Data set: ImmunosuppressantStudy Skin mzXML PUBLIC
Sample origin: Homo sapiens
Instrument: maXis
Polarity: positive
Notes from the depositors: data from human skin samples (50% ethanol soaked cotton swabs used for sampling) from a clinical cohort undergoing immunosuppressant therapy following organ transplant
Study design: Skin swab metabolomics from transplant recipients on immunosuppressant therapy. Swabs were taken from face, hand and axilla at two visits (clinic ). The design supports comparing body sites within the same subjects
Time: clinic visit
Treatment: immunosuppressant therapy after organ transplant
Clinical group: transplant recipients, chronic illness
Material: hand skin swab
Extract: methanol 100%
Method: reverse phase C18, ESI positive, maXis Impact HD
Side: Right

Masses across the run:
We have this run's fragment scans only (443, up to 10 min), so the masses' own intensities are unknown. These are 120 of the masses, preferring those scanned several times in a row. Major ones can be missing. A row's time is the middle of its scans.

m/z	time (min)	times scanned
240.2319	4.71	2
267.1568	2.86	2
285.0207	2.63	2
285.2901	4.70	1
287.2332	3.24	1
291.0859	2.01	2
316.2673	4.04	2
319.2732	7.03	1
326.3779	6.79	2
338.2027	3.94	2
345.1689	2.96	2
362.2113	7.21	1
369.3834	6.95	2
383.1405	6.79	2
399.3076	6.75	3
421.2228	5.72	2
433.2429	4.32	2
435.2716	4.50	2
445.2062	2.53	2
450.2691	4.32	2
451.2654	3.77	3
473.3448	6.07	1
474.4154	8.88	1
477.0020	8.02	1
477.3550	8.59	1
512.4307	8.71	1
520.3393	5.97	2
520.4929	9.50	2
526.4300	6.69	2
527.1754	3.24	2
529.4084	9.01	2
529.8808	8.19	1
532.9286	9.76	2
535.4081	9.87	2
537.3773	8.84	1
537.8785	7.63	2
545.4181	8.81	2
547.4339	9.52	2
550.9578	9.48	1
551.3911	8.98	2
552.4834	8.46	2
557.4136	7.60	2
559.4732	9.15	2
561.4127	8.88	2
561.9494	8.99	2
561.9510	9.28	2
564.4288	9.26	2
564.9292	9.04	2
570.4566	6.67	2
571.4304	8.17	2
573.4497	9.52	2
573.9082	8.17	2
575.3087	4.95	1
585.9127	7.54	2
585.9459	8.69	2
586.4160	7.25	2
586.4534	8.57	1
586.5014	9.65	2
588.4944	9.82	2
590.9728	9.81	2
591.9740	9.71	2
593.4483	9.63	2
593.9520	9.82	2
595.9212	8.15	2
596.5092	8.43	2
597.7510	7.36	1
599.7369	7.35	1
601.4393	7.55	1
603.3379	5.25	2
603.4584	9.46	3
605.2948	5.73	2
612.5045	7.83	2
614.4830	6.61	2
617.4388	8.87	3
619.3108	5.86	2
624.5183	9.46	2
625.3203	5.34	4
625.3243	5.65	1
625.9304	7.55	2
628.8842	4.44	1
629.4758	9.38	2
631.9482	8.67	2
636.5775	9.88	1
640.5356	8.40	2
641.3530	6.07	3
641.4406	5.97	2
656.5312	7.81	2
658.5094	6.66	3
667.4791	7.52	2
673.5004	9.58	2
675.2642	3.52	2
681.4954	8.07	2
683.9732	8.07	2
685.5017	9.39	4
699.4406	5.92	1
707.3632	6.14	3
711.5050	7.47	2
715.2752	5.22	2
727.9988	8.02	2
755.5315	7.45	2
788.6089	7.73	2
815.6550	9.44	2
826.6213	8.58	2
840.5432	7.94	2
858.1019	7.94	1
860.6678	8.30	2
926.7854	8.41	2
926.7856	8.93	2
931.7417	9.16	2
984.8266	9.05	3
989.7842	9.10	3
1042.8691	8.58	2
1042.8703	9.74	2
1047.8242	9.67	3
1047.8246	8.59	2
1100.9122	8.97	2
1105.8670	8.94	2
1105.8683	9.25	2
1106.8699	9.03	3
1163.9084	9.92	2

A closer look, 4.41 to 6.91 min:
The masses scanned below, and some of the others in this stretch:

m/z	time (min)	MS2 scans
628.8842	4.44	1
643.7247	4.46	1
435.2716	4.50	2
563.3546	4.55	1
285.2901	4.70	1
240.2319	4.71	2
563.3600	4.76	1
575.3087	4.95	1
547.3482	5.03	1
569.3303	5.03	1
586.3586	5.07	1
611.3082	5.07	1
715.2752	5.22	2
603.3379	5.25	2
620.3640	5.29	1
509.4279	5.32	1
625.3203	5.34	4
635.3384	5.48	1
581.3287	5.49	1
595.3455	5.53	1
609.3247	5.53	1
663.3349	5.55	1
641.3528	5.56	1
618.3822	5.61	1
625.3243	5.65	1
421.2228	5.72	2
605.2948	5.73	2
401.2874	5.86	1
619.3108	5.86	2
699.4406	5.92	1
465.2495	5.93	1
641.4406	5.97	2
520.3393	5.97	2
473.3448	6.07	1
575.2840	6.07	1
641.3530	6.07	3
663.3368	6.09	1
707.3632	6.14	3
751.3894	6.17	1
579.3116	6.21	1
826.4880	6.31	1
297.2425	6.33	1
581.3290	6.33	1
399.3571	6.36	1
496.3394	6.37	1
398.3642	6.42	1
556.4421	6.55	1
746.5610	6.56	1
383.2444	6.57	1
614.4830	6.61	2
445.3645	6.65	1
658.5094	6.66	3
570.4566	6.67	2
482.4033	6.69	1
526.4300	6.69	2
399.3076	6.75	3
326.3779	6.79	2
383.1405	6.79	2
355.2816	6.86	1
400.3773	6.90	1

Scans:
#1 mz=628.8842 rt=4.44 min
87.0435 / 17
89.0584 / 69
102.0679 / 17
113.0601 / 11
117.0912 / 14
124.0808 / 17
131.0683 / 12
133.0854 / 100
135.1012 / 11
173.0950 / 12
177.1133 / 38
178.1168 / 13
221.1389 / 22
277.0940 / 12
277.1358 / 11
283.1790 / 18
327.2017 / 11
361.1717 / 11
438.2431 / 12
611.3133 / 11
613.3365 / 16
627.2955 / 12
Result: Small ions: 135.1012 C6H15O3+, 113.0601 C6H9O2+, 87.0435 C4H7O2+. No confident formula. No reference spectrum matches.

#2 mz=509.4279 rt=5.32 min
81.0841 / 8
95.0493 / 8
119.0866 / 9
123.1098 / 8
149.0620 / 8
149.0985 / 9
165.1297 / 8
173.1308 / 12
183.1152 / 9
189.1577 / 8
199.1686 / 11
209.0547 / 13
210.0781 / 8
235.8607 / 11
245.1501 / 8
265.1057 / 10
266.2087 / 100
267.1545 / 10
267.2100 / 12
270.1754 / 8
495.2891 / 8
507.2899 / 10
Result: Best ion formula, uncertain: C28H58N2NaO4+. Another ion of the same compound would help confirm this.
Peaks:
- 266.2087: C14H29NNaO2+
- 199.1686: C12H23O2+
- 119.0866: C9H11+
- 95.0493: C6H7O+

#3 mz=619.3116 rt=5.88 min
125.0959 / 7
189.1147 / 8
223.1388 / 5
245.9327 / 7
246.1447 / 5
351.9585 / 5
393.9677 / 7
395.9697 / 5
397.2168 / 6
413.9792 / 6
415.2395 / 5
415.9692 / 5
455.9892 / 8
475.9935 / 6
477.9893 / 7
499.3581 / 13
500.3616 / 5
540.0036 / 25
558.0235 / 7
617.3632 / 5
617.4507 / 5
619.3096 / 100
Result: No confident formula. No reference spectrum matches.

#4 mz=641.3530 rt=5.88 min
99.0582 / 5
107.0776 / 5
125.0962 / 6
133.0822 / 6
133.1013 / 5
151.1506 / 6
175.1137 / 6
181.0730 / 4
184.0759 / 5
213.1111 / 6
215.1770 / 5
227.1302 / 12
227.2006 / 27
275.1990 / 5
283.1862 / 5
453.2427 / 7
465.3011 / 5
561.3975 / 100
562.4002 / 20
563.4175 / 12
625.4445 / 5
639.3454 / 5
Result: Neutral losses: SO3 to 561.3975. No confident formula. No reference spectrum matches.

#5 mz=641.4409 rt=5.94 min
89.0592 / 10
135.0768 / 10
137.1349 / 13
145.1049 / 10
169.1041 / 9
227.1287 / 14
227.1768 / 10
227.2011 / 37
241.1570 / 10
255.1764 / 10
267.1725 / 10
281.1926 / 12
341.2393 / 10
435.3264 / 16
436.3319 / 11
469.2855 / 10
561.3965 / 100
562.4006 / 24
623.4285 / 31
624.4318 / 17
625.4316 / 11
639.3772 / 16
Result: Neutral losses: H2O to 623.4285. Small ions: 89.0592 C4H9O2+. No confident formula. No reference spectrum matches.

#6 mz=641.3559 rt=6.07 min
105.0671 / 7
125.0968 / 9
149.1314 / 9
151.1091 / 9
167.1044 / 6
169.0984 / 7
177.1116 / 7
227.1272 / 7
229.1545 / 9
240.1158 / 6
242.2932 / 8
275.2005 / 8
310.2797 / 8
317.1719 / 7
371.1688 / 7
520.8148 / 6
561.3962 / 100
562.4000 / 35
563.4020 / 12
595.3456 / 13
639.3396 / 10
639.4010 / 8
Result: Small ions: 125.0968 C8H13O+. No confident formula. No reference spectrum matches.

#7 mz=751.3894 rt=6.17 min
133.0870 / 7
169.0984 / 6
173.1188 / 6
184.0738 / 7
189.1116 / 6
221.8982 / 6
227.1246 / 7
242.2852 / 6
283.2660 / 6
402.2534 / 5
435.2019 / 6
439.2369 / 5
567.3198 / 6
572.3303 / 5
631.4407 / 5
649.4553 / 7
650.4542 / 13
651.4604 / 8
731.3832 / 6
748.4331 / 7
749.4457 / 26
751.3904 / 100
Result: Neutral losses: HF to 731.3832. No confident formula. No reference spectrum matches.

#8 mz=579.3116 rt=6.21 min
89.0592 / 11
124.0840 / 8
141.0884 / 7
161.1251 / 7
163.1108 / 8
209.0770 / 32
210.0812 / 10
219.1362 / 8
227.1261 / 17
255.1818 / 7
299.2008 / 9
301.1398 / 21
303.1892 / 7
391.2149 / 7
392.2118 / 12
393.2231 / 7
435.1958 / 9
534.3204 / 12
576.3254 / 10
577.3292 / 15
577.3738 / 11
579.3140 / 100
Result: Small ions: 89.0592 C4H9O2+. No confident formula. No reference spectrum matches.

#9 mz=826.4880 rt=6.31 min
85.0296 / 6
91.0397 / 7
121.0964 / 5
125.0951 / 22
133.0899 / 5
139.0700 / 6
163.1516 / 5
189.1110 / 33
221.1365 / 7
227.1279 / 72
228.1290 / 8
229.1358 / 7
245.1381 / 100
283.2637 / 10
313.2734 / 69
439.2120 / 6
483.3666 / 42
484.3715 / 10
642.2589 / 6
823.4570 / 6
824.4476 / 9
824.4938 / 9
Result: Small ions: 121.0964 C4H13N2O2+, 91.0397 C3H7O3+. No confident formula. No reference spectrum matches.

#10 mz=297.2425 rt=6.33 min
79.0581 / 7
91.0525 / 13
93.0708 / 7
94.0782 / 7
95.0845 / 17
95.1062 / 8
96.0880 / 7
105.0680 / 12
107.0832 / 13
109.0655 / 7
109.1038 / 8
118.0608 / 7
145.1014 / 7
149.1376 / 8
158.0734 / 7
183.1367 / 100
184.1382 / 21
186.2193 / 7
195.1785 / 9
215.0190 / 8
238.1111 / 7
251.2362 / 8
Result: C18H33O3+; most likely C18H32O3 as [M+H]+. No structure assigned.

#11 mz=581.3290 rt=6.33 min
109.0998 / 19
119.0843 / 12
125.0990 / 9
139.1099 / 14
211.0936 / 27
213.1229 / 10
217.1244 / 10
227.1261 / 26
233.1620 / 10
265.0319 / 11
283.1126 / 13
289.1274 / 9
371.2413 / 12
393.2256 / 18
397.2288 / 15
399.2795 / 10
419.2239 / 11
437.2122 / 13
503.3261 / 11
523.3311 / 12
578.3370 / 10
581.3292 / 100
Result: Best ion formula, uncertain: C29H50NaO10+.
Peaks:
- 581.3292: C29H50NaO10+ precursor
- 437.2122: C21H34NaO8+
- 419.2239: C18H36NaO9+
- 283.1126: C21H15O+
- 265.0319: C10H10NaO7+
- 227.1261: C10H20NaO4+
- 211.0936: C9H16NaO4+
- 139.1099: C7H16NaO+

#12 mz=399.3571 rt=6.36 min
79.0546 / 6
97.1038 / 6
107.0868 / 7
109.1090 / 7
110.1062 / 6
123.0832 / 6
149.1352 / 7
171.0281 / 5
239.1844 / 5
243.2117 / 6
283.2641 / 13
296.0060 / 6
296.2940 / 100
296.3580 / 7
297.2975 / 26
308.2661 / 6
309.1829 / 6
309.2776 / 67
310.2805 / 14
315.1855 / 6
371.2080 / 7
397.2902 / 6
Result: C23H47N2O3+; most likely C23H46N2O3 as [M+H]+. No structure assigned.
Ranked candidates for C23H46N2O3 [M+H]+:
- 46% pendecamaine, CCCCCCCCCCCCCCCC(=O)NCCC[N+](C)(C)CC(=O)[O-]
- 54% something else
Peaks:
- 309.2776: C20H37O2+
- 296.2940: C19H38NO+
- 283.2641: C18H35O2+
- 79.0546: C6H7+

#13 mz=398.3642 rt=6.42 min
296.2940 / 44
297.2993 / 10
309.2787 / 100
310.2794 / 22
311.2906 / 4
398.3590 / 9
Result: Best ion formula, uncertain: C24H48NO3+. This scan alone may not settle the call.
Peaks:
- 398.3590: C24H48NO3+ precursor
- 309.2787: C20H37O2+
- 296.2940: C19H38NO+

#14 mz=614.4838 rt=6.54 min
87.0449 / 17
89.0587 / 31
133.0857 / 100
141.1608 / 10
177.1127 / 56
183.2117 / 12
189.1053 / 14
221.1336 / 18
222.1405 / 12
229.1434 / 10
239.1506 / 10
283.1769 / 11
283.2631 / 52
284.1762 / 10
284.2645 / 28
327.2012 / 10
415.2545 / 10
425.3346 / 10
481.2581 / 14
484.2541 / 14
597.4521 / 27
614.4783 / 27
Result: C31H68NO10+; most likely C31H64O10 as [M+NH4]+. No structure assigned. Class: Organooxygen compounds.
Ranked candidates for C31H64O10 [M+NH4]+:
- 34% CCCCCCCCCCCCCOCCOCCOCCOCCOCCOCCOCCOCCOCCO
- 66% something else
Peaks:
- 614.4783: C31H68NO10+ precursor
- 415.2545: C18H39O10+
- 327.2012: C14H31O8+
- 284.1762: C19H24O2+•
- 283.2631: C18H35O2+
- 283.1769: C12H27O7+
- 239.1506: C10H23O6+
- 229.1434: C12H21O4+
- 222.1405: C17H18+•
- 221.1336: C17H17+
- 183.2117: C13H27+
- 89.0587: C4H9O2+
- 87.0449: C4H7O2+

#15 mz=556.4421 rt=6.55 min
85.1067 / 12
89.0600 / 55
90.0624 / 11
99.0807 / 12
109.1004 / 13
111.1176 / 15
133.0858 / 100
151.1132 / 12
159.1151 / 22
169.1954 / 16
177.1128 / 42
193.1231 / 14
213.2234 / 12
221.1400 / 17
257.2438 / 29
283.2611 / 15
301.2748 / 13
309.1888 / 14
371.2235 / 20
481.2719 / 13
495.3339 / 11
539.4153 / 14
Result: [M+NH4]+ of C28H58O9; a weak lead is Octaethylene glycol monododecyl ether, CCCCCCCCCCCCOCCOCCOCCOCCOCCOCCOCCOCCO or something close to it.
Peaks:
- 539.4153: C28H59O9+
- 301.2748: C18H37O3+
- 221.1400: C13H19NO2+•
- 193.1231: C12H17O2+
- 169.1954: C12H25+
- 111.1176: C8H15+
- 109.1004: C8H13+
- 99.0807: C6H11O+
- 89.0600: C4H9O2+

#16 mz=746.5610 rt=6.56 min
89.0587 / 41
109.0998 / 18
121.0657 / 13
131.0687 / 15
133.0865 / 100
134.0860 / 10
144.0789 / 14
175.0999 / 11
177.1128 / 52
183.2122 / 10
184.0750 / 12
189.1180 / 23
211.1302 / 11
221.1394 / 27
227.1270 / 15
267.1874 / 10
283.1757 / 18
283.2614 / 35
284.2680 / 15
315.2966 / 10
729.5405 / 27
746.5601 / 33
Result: C37H80NO13+; most likely C37H76O13 as [M+NH4]+. No structure assigned.
Ranked candidates for C37H76O13 [M+NH4]+:
- 22% CCCCCCCCCCCCCOCCOCCOCCOCCOCCOCCOCCOCCOCCOCCOCCOCCO
- 6% CC(C)CCCCCCCCCCOCCOCCOCCOCCOCCOCCOCCOCCOCCOCCOCCOCCO
- 72% something else
Peaks:
- 746.5601: C37H80NO13+ precursor
- 729.5405: C37H77O13+
- 283.2614: C18H35O2+
- 283.1757: C12H27O7+
- 227.1270: C12H19O4+
- 221.1394: C10H21O5+
- 184.0750: C12H10NO+
- 175.0999: C11H13NO+•
- 121.0657: C8H9O+
- 89.0587: C4H9O2+

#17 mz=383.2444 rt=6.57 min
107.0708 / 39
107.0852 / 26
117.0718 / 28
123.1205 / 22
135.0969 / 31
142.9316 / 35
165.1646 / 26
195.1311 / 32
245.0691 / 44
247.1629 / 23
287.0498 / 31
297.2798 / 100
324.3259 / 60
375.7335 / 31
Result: Small ions: 165.1646 C12H21+, 107.0852 C8H11+, 107.0708 C4H11O3+. No confident formula. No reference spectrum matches.

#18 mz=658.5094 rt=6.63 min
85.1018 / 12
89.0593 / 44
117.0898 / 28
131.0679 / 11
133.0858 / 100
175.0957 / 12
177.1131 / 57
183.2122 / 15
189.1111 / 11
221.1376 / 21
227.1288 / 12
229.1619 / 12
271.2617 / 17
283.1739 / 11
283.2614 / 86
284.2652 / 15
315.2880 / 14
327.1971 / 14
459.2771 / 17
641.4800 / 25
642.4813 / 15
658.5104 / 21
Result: [M+NH4]+ of C33H68O11; a weak lead is C13-Alcohol-10-ethoxylate, CCCCCCCCCCCCCOCCOCCOCCOCCOCCOCCOCCOCCOCCOCCO or something close to it.
Ranked candidates for C33H68O11 [M+NH4]+:
- 36% C13-Alcohol-10-ethoxylate, CCCCCCCCCCCCCOCCOCCOCCOCCOCCOCCOCCOCCOCCOCCO
- 5% CC(C)CCCCCCCCCCOCCOCCOCCOCCOCCOCCOCCOCCOCCOCCO
- 4% CCCCCCCCCCCC(C)OCCOCCOCCOCCOCCOCCOCCOCCOCCOCCO
- 55% something else
Peaks:
- 658.5104: C33H72NO11+ precursor
- 642.4813: C32H68NO11+
- 641.4800: C33H69O11+
- 327.1971: C21H27O3+
- 315.2880: C19H39O3+
- 283.2614: C18H35O2+
- 283.1739: C12H27O7+
- 271.2617: C17H35O2+
- 227.1288: C12H19O4+
- 221.1376: C10H21O5+
- 189.1111: C9H17O4+
- 175.0957: C8H15O4+
- 89.0593: C4H9O2+
- 85.1018: C6H13+

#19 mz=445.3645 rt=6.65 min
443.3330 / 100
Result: Best ion formula, uncertain: C29H49O3+. This scan alone may not settle the call. Some main peaks are unassigned, so the spectrum may be mixed.

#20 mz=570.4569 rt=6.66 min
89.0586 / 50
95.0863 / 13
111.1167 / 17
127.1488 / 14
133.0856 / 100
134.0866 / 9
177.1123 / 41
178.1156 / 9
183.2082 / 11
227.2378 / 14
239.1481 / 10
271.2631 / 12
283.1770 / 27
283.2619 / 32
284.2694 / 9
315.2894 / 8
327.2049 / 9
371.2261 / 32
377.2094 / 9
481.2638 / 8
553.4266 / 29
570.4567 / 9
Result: C29H64NO9+; most likely C29H60O9 as [M+NH4]+. No structure assigned.
Ranked candidates for C29H60O9 [M+NH4]+:
- 11% CCCCCCCCCCCCCOCCOCCOCCOCCOCCOCCOCCOCCO
- 5% CC(C)CCCCCCCCCCOCCOCCOCCOCCOCCOCCOCCOCCO
- 84% something else
Peaks:
- 570.4567: C29H64NO9+ precursor
- 371.2261: C16H35O9+
- 283.2619: C18H35O2+
- 283.1770: C12H27O7+
- 271.2631: C17H35O2+
- 239.1481: C10H23O6+
- 227.2378: C15H31O+
- 127.1488: C9H19+
- 111.1167: C8H15+
- 95.0863: C7H11+

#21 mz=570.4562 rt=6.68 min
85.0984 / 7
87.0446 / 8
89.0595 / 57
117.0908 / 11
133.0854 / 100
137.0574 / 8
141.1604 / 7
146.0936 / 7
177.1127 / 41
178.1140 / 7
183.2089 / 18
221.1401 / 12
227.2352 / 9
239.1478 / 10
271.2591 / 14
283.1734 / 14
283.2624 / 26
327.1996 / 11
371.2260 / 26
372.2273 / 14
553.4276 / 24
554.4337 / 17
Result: Best ion formula, uncertain: C29H64NO9+.
Ranked candidates for C29H60O9 [M+NH4]+:
- 20% CCCCCCCCCCCCCOCCOCCOCCOCCOCCOCCOCCOCCO
- 80% something else
Peaks:
- 553.4276: C29H61O9+
- 371.2260: C16H35O9+
- 327.1996: C14H31O8+
- 283.2624: C18H35O2+
- 283.1734: C12H27O7+
- 239.1478: C10H23O6+
- 221.1401: C13H19NO2+•
- 117.0908: C6H13O2+
- 89.0595: C4H9O2+
- 87.0446: C4H7O2+

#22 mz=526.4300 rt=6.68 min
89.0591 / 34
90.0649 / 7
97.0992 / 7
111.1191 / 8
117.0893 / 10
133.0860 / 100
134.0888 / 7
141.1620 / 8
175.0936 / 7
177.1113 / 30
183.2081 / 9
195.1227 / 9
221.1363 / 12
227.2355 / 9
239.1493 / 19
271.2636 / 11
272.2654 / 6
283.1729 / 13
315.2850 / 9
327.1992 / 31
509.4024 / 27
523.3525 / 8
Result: Best ion formula, uncertain: C27H60NO8+.
Ranked candidates for C27H56O8 [M+NH4]+:
- 8% CCCCCCCCCCCCCOCCOCCOCCOCCOCCOCCOCCO
- 4% CC(C)CCCCCCCCCCOCCOCCOCCOCCOCCOCCOCCO
- 88% something else
Peaks:
- 509.4024: C27H57O8+
- 271.2636: C17H35O2+
- 239.1493: C10H23O6+
- 195.1227: C8H19O5+

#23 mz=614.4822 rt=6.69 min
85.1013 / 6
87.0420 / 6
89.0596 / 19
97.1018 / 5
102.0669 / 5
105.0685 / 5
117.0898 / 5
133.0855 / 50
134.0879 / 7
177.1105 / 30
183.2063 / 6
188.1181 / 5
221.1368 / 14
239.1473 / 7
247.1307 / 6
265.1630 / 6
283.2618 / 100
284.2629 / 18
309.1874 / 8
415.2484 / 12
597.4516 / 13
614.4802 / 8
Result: C31H68NO10+; most likely C31H64O10 as [M+NH4]+. No structure assigned. Class: Organooxygen compounds. This scan alone may not settle the call.
Ranked candidates for C31H64O10 [M+NH4]+:
- 39% CCCCCCCCCCCCCOCCOCCOCCOCCOCCOCCOCCOCCOCCO
- 3% CCCCCCCOCCOCCOCCOCCOCCOCCOCCOCCOCCOCCCCCC
- 58% something else
Peaks:
- 614.4802: C31H68NO10+ precursor
- 283.2618: C18H35O2+
- 265.1630: C12H25O6+
- 97.1018: C7H13+
- 89.0596: C4H9O2+
- 85.1013: C6H13+

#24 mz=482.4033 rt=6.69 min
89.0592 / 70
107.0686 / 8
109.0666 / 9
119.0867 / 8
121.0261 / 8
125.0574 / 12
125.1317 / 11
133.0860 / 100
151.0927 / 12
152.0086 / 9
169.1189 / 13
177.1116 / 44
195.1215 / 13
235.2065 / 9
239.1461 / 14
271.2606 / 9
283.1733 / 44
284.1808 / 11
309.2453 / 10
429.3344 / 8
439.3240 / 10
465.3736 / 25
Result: C25H56NO7+; most likely C25H52O7 as [M+NH4]+. No structure assigned. This scan alone may not settle the call.
Ranked candidates for C25H52O7 [M+NH4]+:
- 28% CCCCCCCCCCCCCOCCOCCOCCOCCOCCOCCO
- 9% CC(C)CCCCCCCCCCOCCOCCOCCOCCOCCOCCO
- 63% something else
Peaks:
- 235.2065: C16H27O+
- 195.1215: C8H19O5+
- 125.1317: C9H17+

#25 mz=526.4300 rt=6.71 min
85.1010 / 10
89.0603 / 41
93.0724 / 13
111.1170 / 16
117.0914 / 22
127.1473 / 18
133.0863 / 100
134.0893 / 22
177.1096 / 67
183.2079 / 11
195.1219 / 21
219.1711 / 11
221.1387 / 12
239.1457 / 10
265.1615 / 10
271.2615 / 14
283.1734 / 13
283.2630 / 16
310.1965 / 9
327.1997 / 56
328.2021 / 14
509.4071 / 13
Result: Best ion formula, uncertain: C27H60NO8+. This scan alone may not settle the call.
Ranked candidates for C27H56O8 [M+NH4]+:
- 10% CCCCCCCCCCCCCOCCOCCOCCOCCOCCOCCOCCO
- 90% something else
Peaks:
- 509.4071: C27H57O8+
- 327.1997: C14H31O8+
- 283.2630: C18H35O2+
- 283.1734: C12H27O7+
- 271.2615: C17H35O2+
- 195.1219: C8H19O5+
- 127.1473: C9H19+
- 117.0914: C6H13O2+
- 111.1170: C8H15+
- 85.1010: C6H13+

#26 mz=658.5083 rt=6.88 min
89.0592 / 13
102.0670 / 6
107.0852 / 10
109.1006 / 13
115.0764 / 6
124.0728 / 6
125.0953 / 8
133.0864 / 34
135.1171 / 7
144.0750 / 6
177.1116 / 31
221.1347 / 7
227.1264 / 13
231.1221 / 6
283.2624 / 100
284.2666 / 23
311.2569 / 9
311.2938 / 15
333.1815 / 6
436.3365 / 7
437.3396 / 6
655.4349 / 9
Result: C33H72NO11+; most likely C33H68O11 as [M+NH4]+. No structure assigned. Class: Organooxygen compounds. This scan alone may not settle the call.
Ranked candidates for C33H68O11 [M+NH4]+:
- 39% C13-Alcohol-10-ethoxylate, CCCCCCCCCCCCCOCCOCCOCCOCCOCCOCCOCCOCCOCCOCCO
- 5% CC(C)CCCCCCCCCCOCCOCCOCCOCCOCCOCCOCCOCCOCCOCCO
- 56% something else
Peaks:
- 311.2938: C20H39O2+
- 311.2569: C19H35O3+
- 283.2624: C18H35O2+
- 231.1221: C11H19O5+
- 227.1264: C12H19O4+
- 135.1171: C10H15+
- 125.0953: C8H13O+
- 115.0764: C6H11O2+
- 109.1006: C8H13+
- 107.0852: C8H11+
- 89.0592: C4H9O2+

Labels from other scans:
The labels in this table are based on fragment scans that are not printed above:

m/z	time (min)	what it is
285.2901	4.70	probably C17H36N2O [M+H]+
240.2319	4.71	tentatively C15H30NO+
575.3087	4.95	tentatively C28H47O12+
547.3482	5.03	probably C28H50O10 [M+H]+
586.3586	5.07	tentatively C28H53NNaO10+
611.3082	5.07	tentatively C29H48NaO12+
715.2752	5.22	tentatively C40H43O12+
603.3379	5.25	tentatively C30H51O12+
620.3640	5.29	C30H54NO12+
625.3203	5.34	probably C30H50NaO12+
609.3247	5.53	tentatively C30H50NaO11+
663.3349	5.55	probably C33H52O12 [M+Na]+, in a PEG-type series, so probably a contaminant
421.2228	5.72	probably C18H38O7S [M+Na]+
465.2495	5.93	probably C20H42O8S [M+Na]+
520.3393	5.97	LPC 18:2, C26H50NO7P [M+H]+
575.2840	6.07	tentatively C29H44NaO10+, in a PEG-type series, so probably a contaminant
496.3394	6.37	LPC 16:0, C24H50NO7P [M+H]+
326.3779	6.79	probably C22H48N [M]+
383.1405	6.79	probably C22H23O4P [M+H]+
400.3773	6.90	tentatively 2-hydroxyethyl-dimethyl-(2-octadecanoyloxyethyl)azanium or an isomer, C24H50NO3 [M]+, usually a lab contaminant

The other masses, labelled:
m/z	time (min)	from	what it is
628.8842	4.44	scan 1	unlabelled
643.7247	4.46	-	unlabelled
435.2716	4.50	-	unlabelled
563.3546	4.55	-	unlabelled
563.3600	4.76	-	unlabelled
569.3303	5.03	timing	probably [M+Na]+ of the molecule that gives 547.3482 (C28H50O10)
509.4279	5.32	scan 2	tentatively C28H58N2NaO4+
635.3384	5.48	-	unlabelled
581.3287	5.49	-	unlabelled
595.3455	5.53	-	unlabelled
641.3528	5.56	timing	probably [M+H]+ of the molecule that gives 663.3349 (C33H52O12), in a PEG-type series, so probably a contaminant
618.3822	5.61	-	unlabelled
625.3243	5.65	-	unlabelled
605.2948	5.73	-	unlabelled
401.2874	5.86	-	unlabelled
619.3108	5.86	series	probably a PEG-type polymer or detergent, one of a series with steps of C2H4O
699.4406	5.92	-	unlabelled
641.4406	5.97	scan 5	unlabelled
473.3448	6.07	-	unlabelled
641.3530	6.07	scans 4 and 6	unlabelled
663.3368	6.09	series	probably a PEG-type polymer or detergent, one of a series with steps of C2H4O
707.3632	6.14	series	probably a PEG-type polymer or detergent, one of a series with steps of C2H4O
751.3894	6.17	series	probably a PEG-type polymer or detergent, one of a series with steps of C2H4O
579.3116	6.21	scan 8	unlabelled
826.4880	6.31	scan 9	unlabelled
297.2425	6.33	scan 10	probably C18H32O3 [M+H]+
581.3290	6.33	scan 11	tentatively C29H50NaO10+
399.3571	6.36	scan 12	probably C23H46N2O3 [M+H]+
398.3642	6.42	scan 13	tentatively C24H48NO3+
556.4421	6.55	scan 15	tentatively Octaethylene glycol monododecyl ether or an isomer, C28H58O9 [M+NH4]+, usually a lab contaminant
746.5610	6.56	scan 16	probably C37H76O13 [M+NH4]+
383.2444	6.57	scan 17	unlabelled
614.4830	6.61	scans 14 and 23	probably C31H64O10 [M+NH4]+, in a PEG-type series, so probably a contaminant
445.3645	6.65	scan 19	tentatively C29H49O3+ (the spectrum may be mixed)
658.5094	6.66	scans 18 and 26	tentatively C13-Alcohol-10-ethoxylate or an isomer, C33H68O11 [M+NH4]+, usually a lab contaminant
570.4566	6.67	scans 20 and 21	probably C29H60O9 [M+NH4]+, in a PEG-type series, so probably a contaminant
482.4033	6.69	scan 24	probably C25H52O7 [M+NH4]+, in a PEG-type series, so probably a contaminant
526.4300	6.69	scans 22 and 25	tentatively C27H60NO8+, in a PEG-type series, so probably a contaminant
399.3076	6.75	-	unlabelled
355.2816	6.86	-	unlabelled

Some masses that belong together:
- At 5.03 min, 2 masses probably come from one molecule, C28H50O10: 547.3482 [M+H]+ and 569.3303 [M+Na]+.
- At 5.55 min, 2 masses probably come from one molecule, C33H52O12, in a PEG-type series, so probably a contaminant: 663.3349 [M+Na]+ and 641.3528 [M+H]+.